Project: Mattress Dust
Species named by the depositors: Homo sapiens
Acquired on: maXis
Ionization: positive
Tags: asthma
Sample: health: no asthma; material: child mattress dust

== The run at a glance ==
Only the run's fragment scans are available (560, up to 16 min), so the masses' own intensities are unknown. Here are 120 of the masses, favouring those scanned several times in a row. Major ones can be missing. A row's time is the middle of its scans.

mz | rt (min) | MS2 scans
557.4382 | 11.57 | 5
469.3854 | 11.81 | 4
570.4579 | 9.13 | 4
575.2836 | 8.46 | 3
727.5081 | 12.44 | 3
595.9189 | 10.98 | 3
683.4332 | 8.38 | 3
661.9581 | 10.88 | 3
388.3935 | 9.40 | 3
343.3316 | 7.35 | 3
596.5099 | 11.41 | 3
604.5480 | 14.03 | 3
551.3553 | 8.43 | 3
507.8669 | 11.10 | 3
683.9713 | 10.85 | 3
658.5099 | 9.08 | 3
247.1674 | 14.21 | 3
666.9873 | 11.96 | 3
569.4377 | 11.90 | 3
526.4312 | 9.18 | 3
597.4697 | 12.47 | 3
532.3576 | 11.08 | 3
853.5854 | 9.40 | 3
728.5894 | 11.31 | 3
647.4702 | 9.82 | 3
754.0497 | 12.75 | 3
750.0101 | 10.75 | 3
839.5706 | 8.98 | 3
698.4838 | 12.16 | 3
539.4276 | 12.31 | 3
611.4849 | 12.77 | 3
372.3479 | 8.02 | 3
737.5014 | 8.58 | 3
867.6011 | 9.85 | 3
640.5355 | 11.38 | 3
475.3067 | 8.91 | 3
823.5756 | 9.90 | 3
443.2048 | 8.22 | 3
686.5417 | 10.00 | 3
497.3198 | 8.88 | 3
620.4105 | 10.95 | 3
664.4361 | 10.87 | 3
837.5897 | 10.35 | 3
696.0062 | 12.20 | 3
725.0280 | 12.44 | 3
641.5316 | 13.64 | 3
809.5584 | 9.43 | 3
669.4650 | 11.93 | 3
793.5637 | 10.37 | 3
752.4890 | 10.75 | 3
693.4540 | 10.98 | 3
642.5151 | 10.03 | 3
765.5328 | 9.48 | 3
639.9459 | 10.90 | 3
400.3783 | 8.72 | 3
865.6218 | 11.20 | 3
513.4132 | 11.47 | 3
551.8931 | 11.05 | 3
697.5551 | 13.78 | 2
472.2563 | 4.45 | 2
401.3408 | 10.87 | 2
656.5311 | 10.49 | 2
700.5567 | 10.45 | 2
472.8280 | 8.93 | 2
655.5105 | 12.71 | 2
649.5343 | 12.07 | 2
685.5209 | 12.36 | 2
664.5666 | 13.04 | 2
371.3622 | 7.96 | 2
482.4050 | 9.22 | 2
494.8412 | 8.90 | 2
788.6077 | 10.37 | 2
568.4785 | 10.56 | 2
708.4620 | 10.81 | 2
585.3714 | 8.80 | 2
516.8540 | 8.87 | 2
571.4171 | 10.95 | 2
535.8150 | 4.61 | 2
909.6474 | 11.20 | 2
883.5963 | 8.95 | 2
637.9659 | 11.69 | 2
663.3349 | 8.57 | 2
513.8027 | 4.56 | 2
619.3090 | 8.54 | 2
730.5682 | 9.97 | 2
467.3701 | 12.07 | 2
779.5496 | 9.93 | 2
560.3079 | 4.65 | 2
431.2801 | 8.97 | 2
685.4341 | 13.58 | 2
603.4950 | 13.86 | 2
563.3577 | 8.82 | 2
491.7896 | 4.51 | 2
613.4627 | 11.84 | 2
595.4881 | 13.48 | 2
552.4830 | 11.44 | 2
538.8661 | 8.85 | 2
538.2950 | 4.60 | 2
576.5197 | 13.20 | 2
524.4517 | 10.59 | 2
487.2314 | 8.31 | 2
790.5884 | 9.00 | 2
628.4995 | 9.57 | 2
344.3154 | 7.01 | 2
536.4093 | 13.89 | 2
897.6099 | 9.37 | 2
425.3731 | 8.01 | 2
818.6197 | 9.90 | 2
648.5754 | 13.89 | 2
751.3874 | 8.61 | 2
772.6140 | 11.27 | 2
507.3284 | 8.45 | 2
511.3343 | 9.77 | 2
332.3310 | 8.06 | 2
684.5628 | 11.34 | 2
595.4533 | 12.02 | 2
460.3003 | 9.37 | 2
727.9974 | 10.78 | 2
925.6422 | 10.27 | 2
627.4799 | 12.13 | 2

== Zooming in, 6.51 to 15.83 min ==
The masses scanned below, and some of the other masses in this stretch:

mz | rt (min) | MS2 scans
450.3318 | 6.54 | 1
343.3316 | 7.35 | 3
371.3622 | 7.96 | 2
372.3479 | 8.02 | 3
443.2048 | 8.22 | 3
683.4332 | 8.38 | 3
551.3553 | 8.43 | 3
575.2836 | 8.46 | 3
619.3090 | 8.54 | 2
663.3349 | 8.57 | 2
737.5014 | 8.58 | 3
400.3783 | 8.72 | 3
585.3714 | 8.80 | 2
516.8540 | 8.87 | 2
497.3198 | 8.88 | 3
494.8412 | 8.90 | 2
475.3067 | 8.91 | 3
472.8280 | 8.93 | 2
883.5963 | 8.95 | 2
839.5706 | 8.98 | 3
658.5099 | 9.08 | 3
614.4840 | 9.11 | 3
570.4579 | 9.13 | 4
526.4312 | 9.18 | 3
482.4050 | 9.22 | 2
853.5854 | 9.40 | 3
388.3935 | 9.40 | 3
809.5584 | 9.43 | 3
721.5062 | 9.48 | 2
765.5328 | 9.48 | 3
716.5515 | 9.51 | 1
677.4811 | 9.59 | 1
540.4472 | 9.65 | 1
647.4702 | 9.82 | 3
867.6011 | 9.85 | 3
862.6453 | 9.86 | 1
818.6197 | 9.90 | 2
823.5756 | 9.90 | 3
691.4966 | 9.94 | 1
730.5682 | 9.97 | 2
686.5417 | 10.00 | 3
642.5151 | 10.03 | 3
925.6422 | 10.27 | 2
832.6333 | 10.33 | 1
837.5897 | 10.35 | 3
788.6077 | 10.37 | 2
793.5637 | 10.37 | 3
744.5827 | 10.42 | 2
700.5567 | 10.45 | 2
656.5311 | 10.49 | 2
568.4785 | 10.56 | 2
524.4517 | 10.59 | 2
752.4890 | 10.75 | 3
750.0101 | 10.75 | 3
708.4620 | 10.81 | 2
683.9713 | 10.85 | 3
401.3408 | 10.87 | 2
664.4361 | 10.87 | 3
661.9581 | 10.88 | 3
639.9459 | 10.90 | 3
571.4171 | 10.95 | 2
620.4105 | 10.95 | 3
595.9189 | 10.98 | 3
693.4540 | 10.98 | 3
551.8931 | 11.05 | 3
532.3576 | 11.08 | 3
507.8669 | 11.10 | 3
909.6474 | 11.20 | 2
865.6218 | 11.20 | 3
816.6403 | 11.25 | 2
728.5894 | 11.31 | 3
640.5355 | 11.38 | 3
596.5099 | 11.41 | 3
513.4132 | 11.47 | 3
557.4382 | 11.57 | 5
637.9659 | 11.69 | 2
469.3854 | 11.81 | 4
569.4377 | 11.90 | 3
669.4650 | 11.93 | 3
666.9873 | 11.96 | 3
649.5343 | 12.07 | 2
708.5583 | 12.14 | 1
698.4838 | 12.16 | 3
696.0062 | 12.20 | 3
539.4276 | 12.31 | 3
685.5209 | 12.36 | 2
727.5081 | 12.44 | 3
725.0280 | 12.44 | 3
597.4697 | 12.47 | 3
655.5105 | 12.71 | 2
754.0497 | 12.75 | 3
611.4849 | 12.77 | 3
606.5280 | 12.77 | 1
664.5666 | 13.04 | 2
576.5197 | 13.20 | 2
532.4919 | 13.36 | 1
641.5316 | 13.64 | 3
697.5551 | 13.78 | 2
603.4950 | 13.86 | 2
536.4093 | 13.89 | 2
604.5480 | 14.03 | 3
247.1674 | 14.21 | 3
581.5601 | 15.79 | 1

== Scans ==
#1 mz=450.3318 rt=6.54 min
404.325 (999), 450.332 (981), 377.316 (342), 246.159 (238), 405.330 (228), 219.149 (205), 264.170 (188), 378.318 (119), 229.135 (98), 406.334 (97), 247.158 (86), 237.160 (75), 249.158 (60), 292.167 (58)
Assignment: Losses from the precursor: CH2O2 to 404.325. Ranked ion formulas (unconfirmed): C25H44N3O4+ 0.67. The first would be C25H43N3O4 as [M+H]+. If C25H44N3O4+: assigned product ions: 404.325 C24H42N3O2+, 377.316 C23H41N2O2+, 292.167 C15H22N3O3+, 264.170 C14H22N3O2+, 249.158 C14H21N2O2+, 246.159 C14H20N3O+, 237.160 C13H21N2O2+, 229.135 C14H17N2O+, 219.149 C13H19N2O+. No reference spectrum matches.

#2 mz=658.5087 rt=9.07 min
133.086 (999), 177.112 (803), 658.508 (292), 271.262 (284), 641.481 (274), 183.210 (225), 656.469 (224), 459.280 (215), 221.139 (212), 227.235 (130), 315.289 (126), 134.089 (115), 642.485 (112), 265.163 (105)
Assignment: [M+NH4]+ of C33H68O11; a weak lead is C13-Alcohol-10-ethoxylate, CCCCCCCCCCCCCOCCOCCOCCOCCOCCOCCOCCOCCOCCOCCO or something close to it. Likely class: Organooxygen compounds.
Peak assignments: 658.508 precursor; 641.481 C33H69O11+; 459.280 C20H43O11+; 315.289 C19H39O3+; 271.262 C17H35O2+; 265.163 C12H25O6+; 227.235 C15H31O+; 221.139 C10H21O5+; 183.210 C13H27+
Chance of each structure for C33H68O11 [M+NH4]+: C13-Alcohol-10-ethoxylate, CCCCCCCCCCCCCOCCOCCOCCOCCOCCOCCOCCOCCOCCOCCO 41%; CC(C)CCCCCCCCCCOCCOCCOCCOCCOCCOCCOCCOCCOCCOCCO 4%; other 55%

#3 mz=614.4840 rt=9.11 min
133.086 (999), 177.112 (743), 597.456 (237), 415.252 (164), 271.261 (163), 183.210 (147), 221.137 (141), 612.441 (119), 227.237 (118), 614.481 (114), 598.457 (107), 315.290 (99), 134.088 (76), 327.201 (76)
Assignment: [M+NH4]+ of C31H64O10; a weak lead is CCCCCCCCCCCCCOCCOCCOCCOCCOCCOCCOCCOCCOCCO or something close to it.
Peak assignments: 614.481 precursor; 597.456 C31H65O10+; 415.252 C18H39O10+; 327.201 C14H31O8+; 315.290 C19H39O3+; 271.261 C17H35O2+; 227.237 C15H31O+; 221.137 C10H21O5+; 183.210 C13H27+
Chance of each structure for C31H64O10 [M+NH4]+: CCCCCCCCCCCCCOCCOCCOCCOCCOCCOCCOCCOCCOCCO 37%; CC(C)CCCCCCCCCCOCCOCCOCCOCCOCCOCCOCCOCCOCCO 6%; CCCCCCCCCCC(C)COCCOCCOCCOCCOCCOCCOCCOCCOCCO 4%; other 53%

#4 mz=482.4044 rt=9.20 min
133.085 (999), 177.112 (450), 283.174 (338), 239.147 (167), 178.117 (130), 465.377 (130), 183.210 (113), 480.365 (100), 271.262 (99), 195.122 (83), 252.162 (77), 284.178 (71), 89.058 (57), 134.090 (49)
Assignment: Ion C25H56NO7+, likely [M+NH4]+ of C25H52O7; structure open.
Peak assignments: 465.377 C25H53O7+; 283.174 C12H27O7+; 239.147 C10H23O6+; 195.122 C8H19O5+; 183.210 C13H27+
Chance of each structure for C25H52O7 [M+NH4]+: CCCCCCCCCCCCCOCCOCCOCCOCCOCCOCCO 24%; CCCCCCCCCCCC(C)OCCOCCOCCOCCOCCOCCO (in silico) 8%; other 68%

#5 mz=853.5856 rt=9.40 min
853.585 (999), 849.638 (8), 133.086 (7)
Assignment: Tentative composition C42H86NaO15+. This ion alone may not settle the call.

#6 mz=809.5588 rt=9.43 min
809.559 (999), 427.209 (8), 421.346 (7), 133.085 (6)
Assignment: Ion C40H82NaO14+, likely [M+Na]+ of C40H82O14; structure open. This ion alone may not settle the call.

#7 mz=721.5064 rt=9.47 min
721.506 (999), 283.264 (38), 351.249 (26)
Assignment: Ion C36H74NaO12+, likely [M+Na]+ of C36H74O12; structure open. This ion alone may not settle the call.
Peak assignments: 721.506 precursor; 283.264 C18H35O2+

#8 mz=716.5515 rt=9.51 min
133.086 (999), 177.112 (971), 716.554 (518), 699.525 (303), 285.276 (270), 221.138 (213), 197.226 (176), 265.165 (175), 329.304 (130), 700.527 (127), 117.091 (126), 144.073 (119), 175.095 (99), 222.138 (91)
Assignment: Appears at about the same time as scan 7, and the two masses fit one molecule, C36H74O12, as [M+Na]+ there and [M+NH4]+ here. The ion is then C36H78NO12+.
Peak assignments: 716.554 precursor; 699.525 C36H75O12+; 329.304 C20H41O3+; 285.276 C18H37O2+; 265.165 C12H25O6+; 221.138 C10H21O5+; 197.226 C14H29+; 175.095 C8H15O4+; 117.091 C6H13O2+
Chance of each structure for C36H74O12 [M+NH4]+: CCCCCCCCCCCCCCOCCOCCOCCOCCOCCOCCOCCOCCOCCOCCOCCO 43%; other 57%

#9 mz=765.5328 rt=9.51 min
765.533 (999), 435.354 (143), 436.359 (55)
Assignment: Tentative composition C38H78NaO13+. This ion alone may not settle the call.

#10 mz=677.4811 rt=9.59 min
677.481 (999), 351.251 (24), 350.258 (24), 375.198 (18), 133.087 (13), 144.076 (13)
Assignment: Tentative composition C34H70NaO11+. This ion alone may not settle the call.
Peak assignments: 677.481 precursor; 375.198 C16H32NaO8+

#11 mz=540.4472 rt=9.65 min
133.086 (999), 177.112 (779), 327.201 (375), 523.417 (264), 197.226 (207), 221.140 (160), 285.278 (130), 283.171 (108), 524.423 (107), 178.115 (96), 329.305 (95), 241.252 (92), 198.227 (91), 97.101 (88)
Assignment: Ion C28H62NO8+, likely [M+NH4]+ of C28H58O8; structure open. This scan alone may not settle the call.
Peak assignments: 523.417 C28H59O8+; 327.201 C14H31O8+; 285.278 C18H37O2+; 241.252 C16H33O+; 197.226 C14H29+; 97.101 C7H13+
Chance of each structure for C28H58O8 [M+NH4]+: CCCCCCCCCCCCCCOCCOCCOCCOCCOCCOCCOCCO 39%; other 61%

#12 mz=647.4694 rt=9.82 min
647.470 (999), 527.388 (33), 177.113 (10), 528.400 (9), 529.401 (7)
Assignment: Ion C33H68NaO10+, likely [M+Na]+ of C33H68O10; structure open. This scan alone may not settle the call.
Peak assignments: 647.470 precursor; 529.401 C28H58NaO7+; 527.388 C28H56NaO7+
Chance of each structure for C33H68O10 [M+Na]+: CCCCCCCCCCCCCCCOCCOCCOCCOCCOCCOCCOCCOCCOCCO 28%; CCCCCCCCCCCCCOCCOCCOCCOCCOCCOCCOCCOCCOCCOCC 8%; CCCCCCCCCCCCOCC(C)OCC(C)OCC(C)OCCOCCOCCOCCOCCOCCO 4%; other 60%

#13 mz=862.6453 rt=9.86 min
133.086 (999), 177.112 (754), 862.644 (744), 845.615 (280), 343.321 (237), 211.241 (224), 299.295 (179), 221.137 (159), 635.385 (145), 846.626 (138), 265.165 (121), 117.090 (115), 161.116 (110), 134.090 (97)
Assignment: [M+NH4]+ of C43H88O15; a weak lead is CCCCCCCCCCCCCCCOCCOCCOCCOCCOCCOCCOCCOCCOCCOCCOCCOCCOCCOCCO or something close to it.
Peak assignments: 862.644 precursor; 845.615 C43H89O15+; 635.385 C28H59O15+; 343.321 C21H43O3+; 299.295 C19H39O2+; 265.165 C12H25O6+; 221.137 C10H21O5+; 211.241 C15H31+; 161.116 C8H17O3+; 117.090 C6H13O2+
Chance of each structure for C43H88O15 [M+NH4]+: CCCCCCCCCCCCCCCOCCOCCOCCOCCOCCOCCOCCOCCOCCOCCOCCOCCOCCOCCO 29%; other 71%

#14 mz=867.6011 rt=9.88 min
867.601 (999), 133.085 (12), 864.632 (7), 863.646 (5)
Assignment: Comes out with scan 13, and the two masses fit one molecule, C43H88O15, as [M+NH4]+ there and [M+Na]+ here. The ion is then C43H88NaO15+.

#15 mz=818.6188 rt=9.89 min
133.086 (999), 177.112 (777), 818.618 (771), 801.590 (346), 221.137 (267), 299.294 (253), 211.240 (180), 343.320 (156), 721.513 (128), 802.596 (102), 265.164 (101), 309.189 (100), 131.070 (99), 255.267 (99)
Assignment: [M+NH4]+ of C41H84O14; a weak lead is CCCCCCCCCCCCCCCOCCOCCOCCOCCOCCOCCOCCOCCOCCOCCOCCOCCOCCO or something close to it. Likely class: Organooxygen compounds.
Peak assignments: 818.618 precursor; 801.590 C41H85O14+; 343.320 C21H43O3+; 309.189 C14H29O7+; 299.294 C19H39O2+; 265.164 C12H25O6+; 255.267 C17H35O+; 221.137 C10H21O5+; 211.240 C15H31+; 131.070 C6H11O3+
Chance of each structure for C41H84O14 [M+NH4]+: CCCCCCCCCCCCCCCOCCOCCOCCOCCOCCOCCOCCOCCOCCOCCOCCOCCOCCO 38%; other 62%

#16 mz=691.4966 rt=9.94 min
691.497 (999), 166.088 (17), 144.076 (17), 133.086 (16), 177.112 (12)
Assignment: Ion C35H72NaO11+, likely [M+Na]+ of C35H72O11; structure open. This ion alone may not settle the call.

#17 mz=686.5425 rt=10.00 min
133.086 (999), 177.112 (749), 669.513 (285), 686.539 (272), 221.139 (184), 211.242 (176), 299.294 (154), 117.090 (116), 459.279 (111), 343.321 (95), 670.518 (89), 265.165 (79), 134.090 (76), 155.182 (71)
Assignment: Elutes with scan 16, and together they fit one molecule, C35H72O11, as [M+Na]+ there and [M+NH4]+ here. The ion is then C35H76NO11+.
Peak assignments: 686.539 precursor; 669.513 C35H73O11+; 459.279 C20H43O11+; 343.321 C21H43O3+; 299.294 C19H39O2+; 265.165 C12H25O6+; 221.139 C10H21O5+; 211.242 C15H31+; 117.090 C6H13O2+
Chance of each structure for C35H72O11 [M+NH4]+: CCCCCCCCCCCCCCCOCCOCCOCCOCCOCCOCCOCCOCCOCCOCCO 52%; other 48%

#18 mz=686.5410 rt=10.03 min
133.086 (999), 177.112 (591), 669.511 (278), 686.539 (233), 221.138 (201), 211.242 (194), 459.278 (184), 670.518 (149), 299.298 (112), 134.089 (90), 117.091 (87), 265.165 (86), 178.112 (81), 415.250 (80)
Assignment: Comes out with scan 16, and the two masses fit one molecule, C35H72O11, as [M+Na]+ there and [M+NH4]+ here. The ion is then C35H76NO11+.
Peak assignments: 686.539 precursor; 669.511 C35H73O11+; 459.278 C20H43O11+; 415.250 C18H39O10+; 265.165 C12H25O6+; 221.138 C10H21O5+; 211.242 C15H31+; 117.091 C6H13O2+
Chance of each structure for C35H72O11 [M+NH4]+: CCCCCCCCCCCCCCCOCCOCCOCCOCCOCCOCCOCCOCCOCCOCCO 33%; other 67%

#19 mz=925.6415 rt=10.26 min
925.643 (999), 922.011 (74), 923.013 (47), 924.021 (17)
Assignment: Composition C46H94NaO16+; not identified further. This ion alone may not settle the call.

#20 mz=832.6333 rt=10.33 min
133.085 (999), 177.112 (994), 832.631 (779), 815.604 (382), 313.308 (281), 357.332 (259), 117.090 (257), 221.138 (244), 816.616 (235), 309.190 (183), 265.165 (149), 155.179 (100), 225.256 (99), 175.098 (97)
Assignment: [M+NH4]+ of C42H86O14; a weak lead is CCCCCCCCCCCCCCCCOCCOCCOCCOCCOCCOCCOCCOCCOCCOCCOCCOCCOCCO or something close to it. Likely class: Organooxygen compounds.
Peak assignments: 832.631 precursor; 815.604 C42H87O14+; 357.332 C22H45O3+; 313.308 C20H41O2+; 309.190 C14H29O7+; 265.165 C12H25O6+; 225.256 C16H33+; 221.138 C10H21O5+; 175.098 C8H15O4+; 155.179 C11H23+; 117.090 C6H13O2+

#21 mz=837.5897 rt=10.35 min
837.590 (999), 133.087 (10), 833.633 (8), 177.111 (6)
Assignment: Appears at about the same time as scan 20, and together they fit one molecule, C42H86O14, as [M+NH4]+ there and [M+Na]+ here. So this ion is probably C42H86NaO14+.

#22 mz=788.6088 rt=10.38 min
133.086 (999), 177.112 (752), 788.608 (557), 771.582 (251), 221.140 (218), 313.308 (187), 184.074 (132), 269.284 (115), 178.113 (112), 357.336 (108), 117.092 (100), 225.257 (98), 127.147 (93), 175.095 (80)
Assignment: [M+NH4]+ of C40H82O13; a weak lead is CCCCCCCCCCCCCCCCOCCOCCOCCOCCOCCOCCOCCOCCOCCOCCOCCOCCO or something close to it. Likely class: Organooxygen compounds.
Peak assignments: 788.608 precursor; 771.582 C40H83O13+; 357.336 C22H45O3+; 313.308 C20H41O2+; 269.284 C18H37O+; 225.257 C16H33+; 221.140 C10H21O5+; 175.095 C8H15O4+; 127.147 C9H19+; 117.092 C6H13O2+

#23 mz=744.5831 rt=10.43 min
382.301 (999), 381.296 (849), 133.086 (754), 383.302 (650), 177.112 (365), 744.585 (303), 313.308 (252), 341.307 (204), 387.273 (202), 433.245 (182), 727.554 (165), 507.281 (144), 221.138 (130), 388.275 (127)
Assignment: Tentative composition C38H82NO12+.
Peak assignments: 744.585 precursor; 727.554 C38H79O12+; 387.273 C21H39O6+; 381.296 C23H41O4+; 341.307 C21H41O3+; 313.308 C20H41O2+; 221.138 C10H21O5+

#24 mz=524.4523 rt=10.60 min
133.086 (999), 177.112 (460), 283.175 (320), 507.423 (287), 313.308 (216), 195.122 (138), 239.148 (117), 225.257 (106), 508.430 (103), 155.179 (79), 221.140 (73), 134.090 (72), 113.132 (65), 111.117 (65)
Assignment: [M+NH4]+ of C28H58O7; a weak lead is CCCCCCCCCCCCCCCCOCCOCCOCCOCCOCCOCCO or something close to it. Likely class: Organooxygen compounds.
Peak assignments: 507.423 C28H59O7+; 283.175 C12H27O7+; 239.148 C10H23O6+; 225.257 C16H33+; 195.122 C8H19O5+; 155.179 C11H23+; 113.132 C8H17+; 111.117 C8H15+
Chance of each structure for C28H58O7 [M+NH4]+: CCCCCCCCCCCCCCCCOCCOCCOCCOCCOCCOCCO 41%; other 59%

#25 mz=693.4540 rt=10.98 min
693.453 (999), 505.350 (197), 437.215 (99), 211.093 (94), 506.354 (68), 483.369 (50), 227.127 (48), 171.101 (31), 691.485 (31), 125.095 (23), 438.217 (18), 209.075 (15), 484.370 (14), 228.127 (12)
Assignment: Tentative composition C37H66NaO10+.
Peak assignments: 693.453 precursor; 437.215 C21H34NaO8+; 211.093 C9H16NaO4+

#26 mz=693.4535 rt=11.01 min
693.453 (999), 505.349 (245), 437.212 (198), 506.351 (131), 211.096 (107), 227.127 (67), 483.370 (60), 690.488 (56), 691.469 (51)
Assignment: Tentative composition C37H66NaO10+.
Peak assignments: 693.453 precursor; 437.212 C21H34NaO8+

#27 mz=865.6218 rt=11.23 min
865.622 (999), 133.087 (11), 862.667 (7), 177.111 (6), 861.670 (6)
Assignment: Tentative composition C44H90NaO14+. This ion alone may not settle the call.

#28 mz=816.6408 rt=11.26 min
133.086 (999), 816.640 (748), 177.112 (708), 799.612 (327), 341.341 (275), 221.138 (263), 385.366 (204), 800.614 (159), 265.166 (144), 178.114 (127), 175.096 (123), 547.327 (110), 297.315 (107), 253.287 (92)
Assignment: [M+NH4]+ of C42H86O13; a weak lead is CCCCCCCCCCCCCCCCCCOCCOCCOCCOCCOCCOCCOCCOCCOCCOCCOCCOCCO or something close to it.
Peak assignments: 816.640 precursor; 799.612 C42H87O13+; 547.327 C24H51O13+; 385.366 C24H49O3+; 341.341 C22H45O2+; 297.315 C20H41O+; 265.166 C12H25O6+; 253.287 C18H37+; 221.138 C10H21O5+; 175.096 C8H15O4+
Chance of each structure for C42H86O13 [M+NH4]+: CCCCCCCCCCCCCCCCCCOCCOCCOCCOCCOCCOCCOCCOCCOCCOCCOCCOCCO 40%; CC(CCC(COCCOCCOCCOCCOCCOCCOCCOCCOCCOCCOCCOCCO)C(C)CC(C)(C)C)CC(C)(C)C 3%; other 57%

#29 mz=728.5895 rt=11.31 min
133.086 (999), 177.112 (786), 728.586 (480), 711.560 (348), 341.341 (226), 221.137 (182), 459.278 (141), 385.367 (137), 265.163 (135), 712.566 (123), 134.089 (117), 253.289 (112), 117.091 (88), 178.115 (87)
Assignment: Ion C38H82NO11+, likely [M+NH4]+ of C38H78O11; structure open. This scan alone may not settle the call.
Peak assignments: 728.586 precursor; 711.560 C38H79O11+; 459.278 C20H43O11+; 385.367 C24H49O3+; 341.341 C22H45O2+; 265.163 C12H25O6+; 253.289 C18H37+; 117.091 C6H13O2+
Chance of each structure for C38H78O11 [M+NH4]+: CCCCCCCCCCCCCCCCCCOCCOCCOCCOCCOCCOCCOCCOCCOCCOCCO 28%; other 72%

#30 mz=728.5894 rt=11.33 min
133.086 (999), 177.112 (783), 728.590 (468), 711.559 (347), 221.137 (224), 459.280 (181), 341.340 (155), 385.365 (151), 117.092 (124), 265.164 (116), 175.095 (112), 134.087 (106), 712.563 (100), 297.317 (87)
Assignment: Ion C38H82NO11+, likely [M+NH4]+ of C38H78O11; structure open. This scan alone may not settle the call.
Peak assignments: 728.590 precursor; 711.559 C38H79O11+; 459.280 C20H43O11+; 385.365 C24H49O3+; 341.340 C22H45O2+; 297.317 C20H41O+; 265.164 C12H25O6+; 175.095 C8H15O4+; 117.092 C6H13O2+
Chance of each structure for C38H78O11 [M+NH4]+: CCCCCCCCCCCCCCCCCCOCCOCCOCCOCCOCCOCCOCCOCCOCCOCCO 28%; other 72%

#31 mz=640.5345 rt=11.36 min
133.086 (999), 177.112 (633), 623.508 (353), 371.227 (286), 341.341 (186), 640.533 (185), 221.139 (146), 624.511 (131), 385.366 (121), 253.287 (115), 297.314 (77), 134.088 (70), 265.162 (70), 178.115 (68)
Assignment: [M+NH4]+ of C34H70O9; a weak lead is CCCCCCCCCCCCCCCCCCOCCOCCOCCOCCOCCOCCOCCOCCO or something close to it.
Peak assignments: 640.533 precursor; 623.508 C34H71O9+; 371.227 C16H35O9+; 341.341 C22H45O2+; 297.314 C20H41O+; 265.162 C12H25O6+; 253.287 C18H37+

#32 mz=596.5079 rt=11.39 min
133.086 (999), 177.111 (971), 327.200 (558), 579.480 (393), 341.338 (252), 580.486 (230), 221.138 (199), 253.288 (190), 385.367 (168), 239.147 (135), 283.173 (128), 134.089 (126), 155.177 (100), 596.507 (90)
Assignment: [M+NH4]+ of C32H66O8; a weak lead is CCCCCCCCCCCCCCCCCCOCCOCCOCCOCCOCCOCCOCCO or something close to it. Likely class: Organooxygen compounds.
Peak assignments: 596.507 precursor; 579.480 C32H67O8+; 327.200 C14H31O8+; 283.173 C12H27O7+; 253.288 C18H37+; 239.147 C10H23O6+; 155.177 C11H23+

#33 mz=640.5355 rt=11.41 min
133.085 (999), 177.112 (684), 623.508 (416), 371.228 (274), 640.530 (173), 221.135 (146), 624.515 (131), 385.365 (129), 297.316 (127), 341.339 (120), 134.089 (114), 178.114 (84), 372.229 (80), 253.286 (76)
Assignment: [M+NH4]+ of C34H70O9; a weak lead is CCCCCCCCCCCCCCCCCCOCCOCCOCCOCCOCCOCCOCCOCCO or something close to it.
Peak assignments: 640.530 precursor; 623.508 C34H71O9+; 371.228 C16H35O9+; 341.339 C22H45O2+; 297.316 C20H41O+

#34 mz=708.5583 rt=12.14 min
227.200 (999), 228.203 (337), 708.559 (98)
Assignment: Ion C38H78NO10+, likely [M+NH4]+ of C38H74O10; structure open. Likely class: Glycerolipids. This scan alone may not settle the call.
Peak assignments: 708.559 precursor; 227.200 C14H27O2+
Chance of each structure for C38H74O10 [M+NH4]+: CCCCCCCCCCCC(=O)OCCOCCOCCOCCOCCOCCOCCOC(=O)CCCCCCCCCCC 39%; other 61%

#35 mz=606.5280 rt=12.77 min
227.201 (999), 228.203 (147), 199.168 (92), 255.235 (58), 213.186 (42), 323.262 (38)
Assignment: Ranked ion formulas (unconfirmed): C41H68NO2+ 0.28. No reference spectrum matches.

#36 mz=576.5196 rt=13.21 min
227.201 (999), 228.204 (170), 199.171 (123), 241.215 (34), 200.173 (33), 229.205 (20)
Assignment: Tentative composition C33H70NO6+.
Peak assignments: 227.201 C14H27O2+; 199.171 C12H23O2+

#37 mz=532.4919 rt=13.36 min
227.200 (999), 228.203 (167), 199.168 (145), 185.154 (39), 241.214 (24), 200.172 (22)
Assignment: Ranked ion formulas (unconfirmed): C31H66NO5+ 0.49. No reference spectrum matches.

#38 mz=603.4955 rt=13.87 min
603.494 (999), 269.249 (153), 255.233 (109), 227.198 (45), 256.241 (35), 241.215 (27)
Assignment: Ranked ion formulas (unconfirmed): C38H67O5+ 0.27. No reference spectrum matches.

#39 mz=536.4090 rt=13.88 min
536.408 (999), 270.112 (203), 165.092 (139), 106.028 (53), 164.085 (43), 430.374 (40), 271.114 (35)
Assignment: Likely Vitamin E Nicotinate, Cc1c(C)c2c(c(C)c1OC(=O)c1cccnc1)CCC(C)(CCCC(C)CCCC(C)CCCC(C)C)O2 or a close isomer (C35H53NO3, [M+H]+).
Peak assignments: 536.408 precursor; 270.112 C16H16NO3+; 165.092 C10H13O2+; 106.028 C6H4NO+

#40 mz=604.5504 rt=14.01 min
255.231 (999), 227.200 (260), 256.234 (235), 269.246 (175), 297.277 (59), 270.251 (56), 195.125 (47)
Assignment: Ranked ion formulas (unconfirmed): C35H74NO6+ 0.83. The first would be C35H70O6 as [M+NH4]+. If C35H74NO6+: fragments: 297.277 C19H37O2+, 269.246 C17H33O2+, 255.231 C16H31O2+, 227.200 C14H27O2+. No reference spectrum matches.

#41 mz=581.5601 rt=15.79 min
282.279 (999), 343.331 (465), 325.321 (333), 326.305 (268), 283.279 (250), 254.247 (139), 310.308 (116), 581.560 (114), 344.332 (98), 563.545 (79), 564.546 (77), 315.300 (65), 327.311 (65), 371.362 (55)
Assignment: [M+H]+ of C36H72N2O3; a weak lead is CCCCCCCCCCCCCCCC(=O)NCCN(CCO)C(=O)CCCCCCCCCCCCCCC or something close to it.
Peak assignments: 581.560 precursor; 563.545 C36H71N2O2+; 371.362 C22H47N2O2+; 343.331 C20H43N2O2+; 326.305 C20H40NO2+; 325.321 C20H41N2O+; 315.300 C18H39N2O2+; 310.308 C20H40NO+; 282.279 C18H36NO+; 254.247 C16H32NO+

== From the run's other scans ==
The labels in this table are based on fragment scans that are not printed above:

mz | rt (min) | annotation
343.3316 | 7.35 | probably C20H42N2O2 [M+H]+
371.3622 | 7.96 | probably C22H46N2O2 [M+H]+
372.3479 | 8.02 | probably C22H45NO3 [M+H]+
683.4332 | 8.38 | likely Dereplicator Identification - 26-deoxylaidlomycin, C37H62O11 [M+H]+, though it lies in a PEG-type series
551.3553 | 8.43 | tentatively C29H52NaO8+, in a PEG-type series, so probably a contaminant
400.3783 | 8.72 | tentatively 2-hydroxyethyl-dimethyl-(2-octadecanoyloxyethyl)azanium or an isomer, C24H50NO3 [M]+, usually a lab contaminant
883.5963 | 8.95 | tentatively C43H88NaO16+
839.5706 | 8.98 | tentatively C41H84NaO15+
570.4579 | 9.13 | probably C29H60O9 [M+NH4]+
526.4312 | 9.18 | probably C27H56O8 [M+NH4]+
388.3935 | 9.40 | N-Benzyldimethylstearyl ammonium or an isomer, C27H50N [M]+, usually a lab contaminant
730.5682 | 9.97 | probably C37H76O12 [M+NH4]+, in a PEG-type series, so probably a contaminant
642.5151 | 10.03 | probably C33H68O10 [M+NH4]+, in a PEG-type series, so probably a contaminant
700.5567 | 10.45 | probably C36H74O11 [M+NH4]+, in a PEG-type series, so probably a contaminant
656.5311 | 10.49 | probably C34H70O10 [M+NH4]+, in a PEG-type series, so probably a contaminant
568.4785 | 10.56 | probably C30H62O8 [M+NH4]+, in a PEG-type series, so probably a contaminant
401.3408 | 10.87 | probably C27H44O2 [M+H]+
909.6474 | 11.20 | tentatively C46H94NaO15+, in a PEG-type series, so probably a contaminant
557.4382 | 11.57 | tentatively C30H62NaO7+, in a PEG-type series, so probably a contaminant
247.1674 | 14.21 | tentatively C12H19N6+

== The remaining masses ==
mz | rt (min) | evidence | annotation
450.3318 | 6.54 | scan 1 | unknown
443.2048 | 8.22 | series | likely an ethoxylated polymer, in a series 44.026 Da apart in neutral mass
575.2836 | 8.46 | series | likely an ethoxylated polymer, in a series 44.026 Da apart in neutral mass
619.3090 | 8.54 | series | likely an ethoxylated polymer, in a series 44.026 Da apart in neutral mass
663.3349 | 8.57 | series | likely an ethoxylated polymer, in a series 44.026 Da apart in neutral mass
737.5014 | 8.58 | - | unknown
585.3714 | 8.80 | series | likely an ethoxylated polymer, in a series 44.026 Da apart in neutral mass
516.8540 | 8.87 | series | likely an ethoxylated polymer, in a series 44.026 Da apart in neutral mass
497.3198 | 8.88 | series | likely an ethoxylated polymer, in a series 44.026 Da apart in neutral mass
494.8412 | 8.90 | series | likely an ethoxylated polymer, in a series 44.026 Da apart in neutral mass
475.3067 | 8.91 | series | likely an ethoxylated polymer, in a series 44.026 Da apart in neutral mass
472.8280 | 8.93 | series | likely an ethoxylated polymer, in a series 44.026 Da apart in neutral mass
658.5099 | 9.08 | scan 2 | tentatively C13-Alcohol-10-ethoxylate or an isomer, C33H68O11 [M+NH4]+, usually a lab contaminant
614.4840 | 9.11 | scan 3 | tentatively CCCCCCCCCCCCCOCCOCCOCCOCCOCCOCCOCCOCCOCCO or an isomer, C31H64O10 [M+NH4]+, usually a lab contaminant
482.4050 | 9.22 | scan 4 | probably C25H52O7 [M+NH4]+
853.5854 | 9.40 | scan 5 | tentatively C42H86NaO15+
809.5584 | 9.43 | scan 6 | probably C40H82O14 [M+Na]+
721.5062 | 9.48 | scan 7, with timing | probably [M+Na]+ of the molecule that gives 716.5515 (C36H74O12)
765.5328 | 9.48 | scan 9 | tentatively C38H78NaO13+
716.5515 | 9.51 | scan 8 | probably C36H74O12 [M+NH4]+
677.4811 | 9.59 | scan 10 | tentatively C34H70NaO11+
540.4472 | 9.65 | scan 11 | probably C28H58O8 [M+NH4]+
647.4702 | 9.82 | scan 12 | probably C33H68O10 [M+Na]+, in a PEG-type series, so probably a contaminant
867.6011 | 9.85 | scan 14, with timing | probably [M+Na]+ of the molecule that gives 862.6453 (C43H88O15), usually a lab contaminant
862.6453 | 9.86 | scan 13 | tentatively CCCCCCCCCCCCCCCOCCOCCOCCOCCOCCOCCOCCOCCOCCOCCOCCOCCOCCOCCO or an isomer, C43H88O15 [M+NH4]+, usually a lab contaminant
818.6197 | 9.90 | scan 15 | tentatively CCCCCCCCCCCCCCCOCCOCCOCCOCCOCCOCCOCCOCCOCCOCCOCCOCCOCCO or an isomer, C41H84O14 [M+NH4]+, usually a lab contaminant
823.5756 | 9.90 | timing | probably [M+Na]+ of the molecule that gives 818.6197 (C41H84O14), usually a lab contaminant
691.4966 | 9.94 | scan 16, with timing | probably [M+Na]+ of the molecule that gives 686.5417 (C35H72O11), in a PEG-type series, so probably a contaminant
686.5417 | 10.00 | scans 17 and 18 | probably C35H72O11 [M+NH4]+, in a PEG-type series, so probably a contaminant
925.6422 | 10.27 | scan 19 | probably C46H94NaO16+
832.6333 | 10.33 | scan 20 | tentatively CCCCCCCCCCCCCCCCOCCOCCOCCOCCOCCOCCOCCOCCOCCOCCOCCOCCOCCO or an isomer, C42H86O14 [M+NH4]+, usually a lab contaminant
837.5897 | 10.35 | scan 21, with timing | probably [M+Na]+ of the molecule that gives 832.6333 (C42H86O14), usually a lab contaminant
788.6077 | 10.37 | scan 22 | tentatively CCCCCCCCCCCCCCCCOCCOCCOCCOCCOCCOCCOCCOCCOCCOCCOCCOCCO or an isomer, C40H82O13 [M+NH4]+, usually a lab contaminant
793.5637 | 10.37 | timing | probably [M+Na]+ of the molecule that gives 788.6077 (C40H82O13), usually a lab contaminant
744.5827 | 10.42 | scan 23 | tentatively C38H82NO12+, in a PEG-type series, so probably a contaminant
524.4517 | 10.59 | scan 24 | tentatively CCCCCCCCCCCCCCCCOCCOCCOCCOCCOCCOCCO or an isomer, C28H58O7 [M+NH4]+, usually a lab contaminant
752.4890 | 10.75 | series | likely an ethoxylated polymer, in a series 44.026 Da apart in neutral mass
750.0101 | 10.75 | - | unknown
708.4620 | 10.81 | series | likely an ethoxylated polymer, in a series 44.026 Da apart in neutral mass
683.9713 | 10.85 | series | likely an ethoxylated polymer, in a series 44.026 Da apart in neutral mass
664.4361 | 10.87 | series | likely an ethoxylated polymer, in a series 44.026 Da apart in neutral mass
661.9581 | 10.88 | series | likely an ethoxylated polymer, in a series 44.026 Da apart in neutral mass
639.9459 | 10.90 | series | likely an ethoxylated polymer, in a series 44.026 Da apart in neutral mass
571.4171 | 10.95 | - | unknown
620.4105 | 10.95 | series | likely an ethoxylated polymer, in a series 44.026 Da apart in neutral mass
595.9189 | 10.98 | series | likely an ethoxylated polymer, in a series 44.026 Da apart in neutral mass
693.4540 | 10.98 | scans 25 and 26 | tentatively C37H66NaO10+
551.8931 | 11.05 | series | likely an ethoxylated polymer, in a series 44.026 Da apart in neutral mass
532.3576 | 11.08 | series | likely an ethoxylated polymer, in a series 44.026 Da apart in neutral mass
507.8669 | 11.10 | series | likely an ethoxylated polymer, in a series 44.026 Da apart in neutral mass
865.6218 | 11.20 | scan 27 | tentatively C44H90NaO14+, in a PEG-type series, so probably a contaminant
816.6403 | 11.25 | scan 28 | tentatively CCCCCCCCCCCCCCCCCCOCCOCCOCCOCCOCCOCCOCCOCCOCCOCCOCCOCCO or an isomer, C42H86O13 [M+NH4]+, usually a lab contaminant
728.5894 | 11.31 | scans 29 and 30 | probably C38H78O11 [M+NH4]+, in a PEG-type series, so probably a contaminant
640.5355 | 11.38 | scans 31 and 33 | tentatively CCCCCCCCCCCCCCCCCCOCCOCCOCCOCCOCCOCCOCCOCCO or an isomer, C34H70O9 [M+NH4]+, usually a lab contaminant
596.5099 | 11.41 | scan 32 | tentatively CCCCCCCCCCCCCCCCCCOCCOCCOCCOCCOCCOCCOCCO or an isomer, C32H66O8 [M+NH4]+, usually a lab contaminant
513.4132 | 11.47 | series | likely an ethoxylated polymer, in a series 44.026 Da apart in neutral mass
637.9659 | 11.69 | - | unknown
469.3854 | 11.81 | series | likely an ethoxylated polymer, in a series 44.026 Da apart in neutral mass
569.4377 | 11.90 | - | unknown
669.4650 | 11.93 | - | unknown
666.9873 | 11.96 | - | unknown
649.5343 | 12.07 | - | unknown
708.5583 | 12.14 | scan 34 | probably C38H74O10 [M+NH4]+
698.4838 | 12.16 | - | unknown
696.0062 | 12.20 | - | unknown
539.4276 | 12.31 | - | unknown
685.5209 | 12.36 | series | likely an ethoxylated polymer, in a series 44.026 Da apart in neutral mass
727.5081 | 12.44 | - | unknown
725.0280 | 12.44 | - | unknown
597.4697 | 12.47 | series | likely an ethoxylated polymer, in a series 44.026 Da apart in neutral mass
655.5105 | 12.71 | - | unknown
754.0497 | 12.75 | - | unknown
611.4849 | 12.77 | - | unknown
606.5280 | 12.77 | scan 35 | unknown
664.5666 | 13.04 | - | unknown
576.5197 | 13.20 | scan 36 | tentatively C33H70NO6+
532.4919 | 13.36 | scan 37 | unknown
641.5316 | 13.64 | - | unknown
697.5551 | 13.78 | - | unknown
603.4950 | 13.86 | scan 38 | unknown
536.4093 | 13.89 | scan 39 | likely Vitamin E Nicotinate or an isomer, C35H53NO3 [M+H]+
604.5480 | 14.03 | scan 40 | unknown
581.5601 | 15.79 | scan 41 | tentatively CCCCCCCCCCCCCCCC(=O)NCCN(CCO)C(=O)CCCCCCCCCCCCCCC or an isomer, C36H72N2O3 [M+H]+, usually a lab contaminant

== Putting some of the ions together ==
- At 9.51 min, 2 masses probably come from one molecule, C36H74O12: 716.5515 [M+NH4]+ and 721.5062 [M+Na]+.
- At 9.86 min, 2 masses probably come from one molecule, tentatively CCCCCCCCCCCCCCCOCCOCCOCCOCCOCCOCCOCCOCCOCCOCCOCCOCCOCCOCCO or an isomer (C43H88O15), usually a lab contaminant: 862.6453 [M+NH4]+ and 867.6011 [M+Na]+.
- At 9.90 min, 2 masses probably come from one molecule, tentatively CCCCCCCCCCCCCCCOCCOCCOCCOCCOCCOCCOCCOCCOCCOCCOCCOCCOCCO or an isomer (C41H84O14), usually a lab contaminant: 818.6197 [M+NH4]+ and 823.5756 [M+Na]+.
- At 10.00 min, 2 masses probably come from one molecule, C35H72O11, in a PEG-type series, so probably a contaminant: 686.5417 [M+NH4]+ and 691.4966 [M+Na]+.
- At 10.33 min, 2 masses probably come from one molecule, tentatively CCCCCCCCCCCCCCCCOCCOCCOCCOCCOCCOCCOCCOCCOCCOCCOCCOCCOCCO or an isomer (C42H86O14), usually a lab contaminant: 832.6333 [M+NH4]+ and 837.5897 [M+Na]+.
- At 10.37 min, 2 masses probably come from one molecule, tentatively CCCCCCCCCCCCCCCCOCCOCCOCCOCCOCCOCCOCCOCCOCCOCCOCCOCCO or an isomer (C40H82O13), usually a lab contaminant: 788.6077 [M+NH4]+ and 793.5637 [M+Na]+.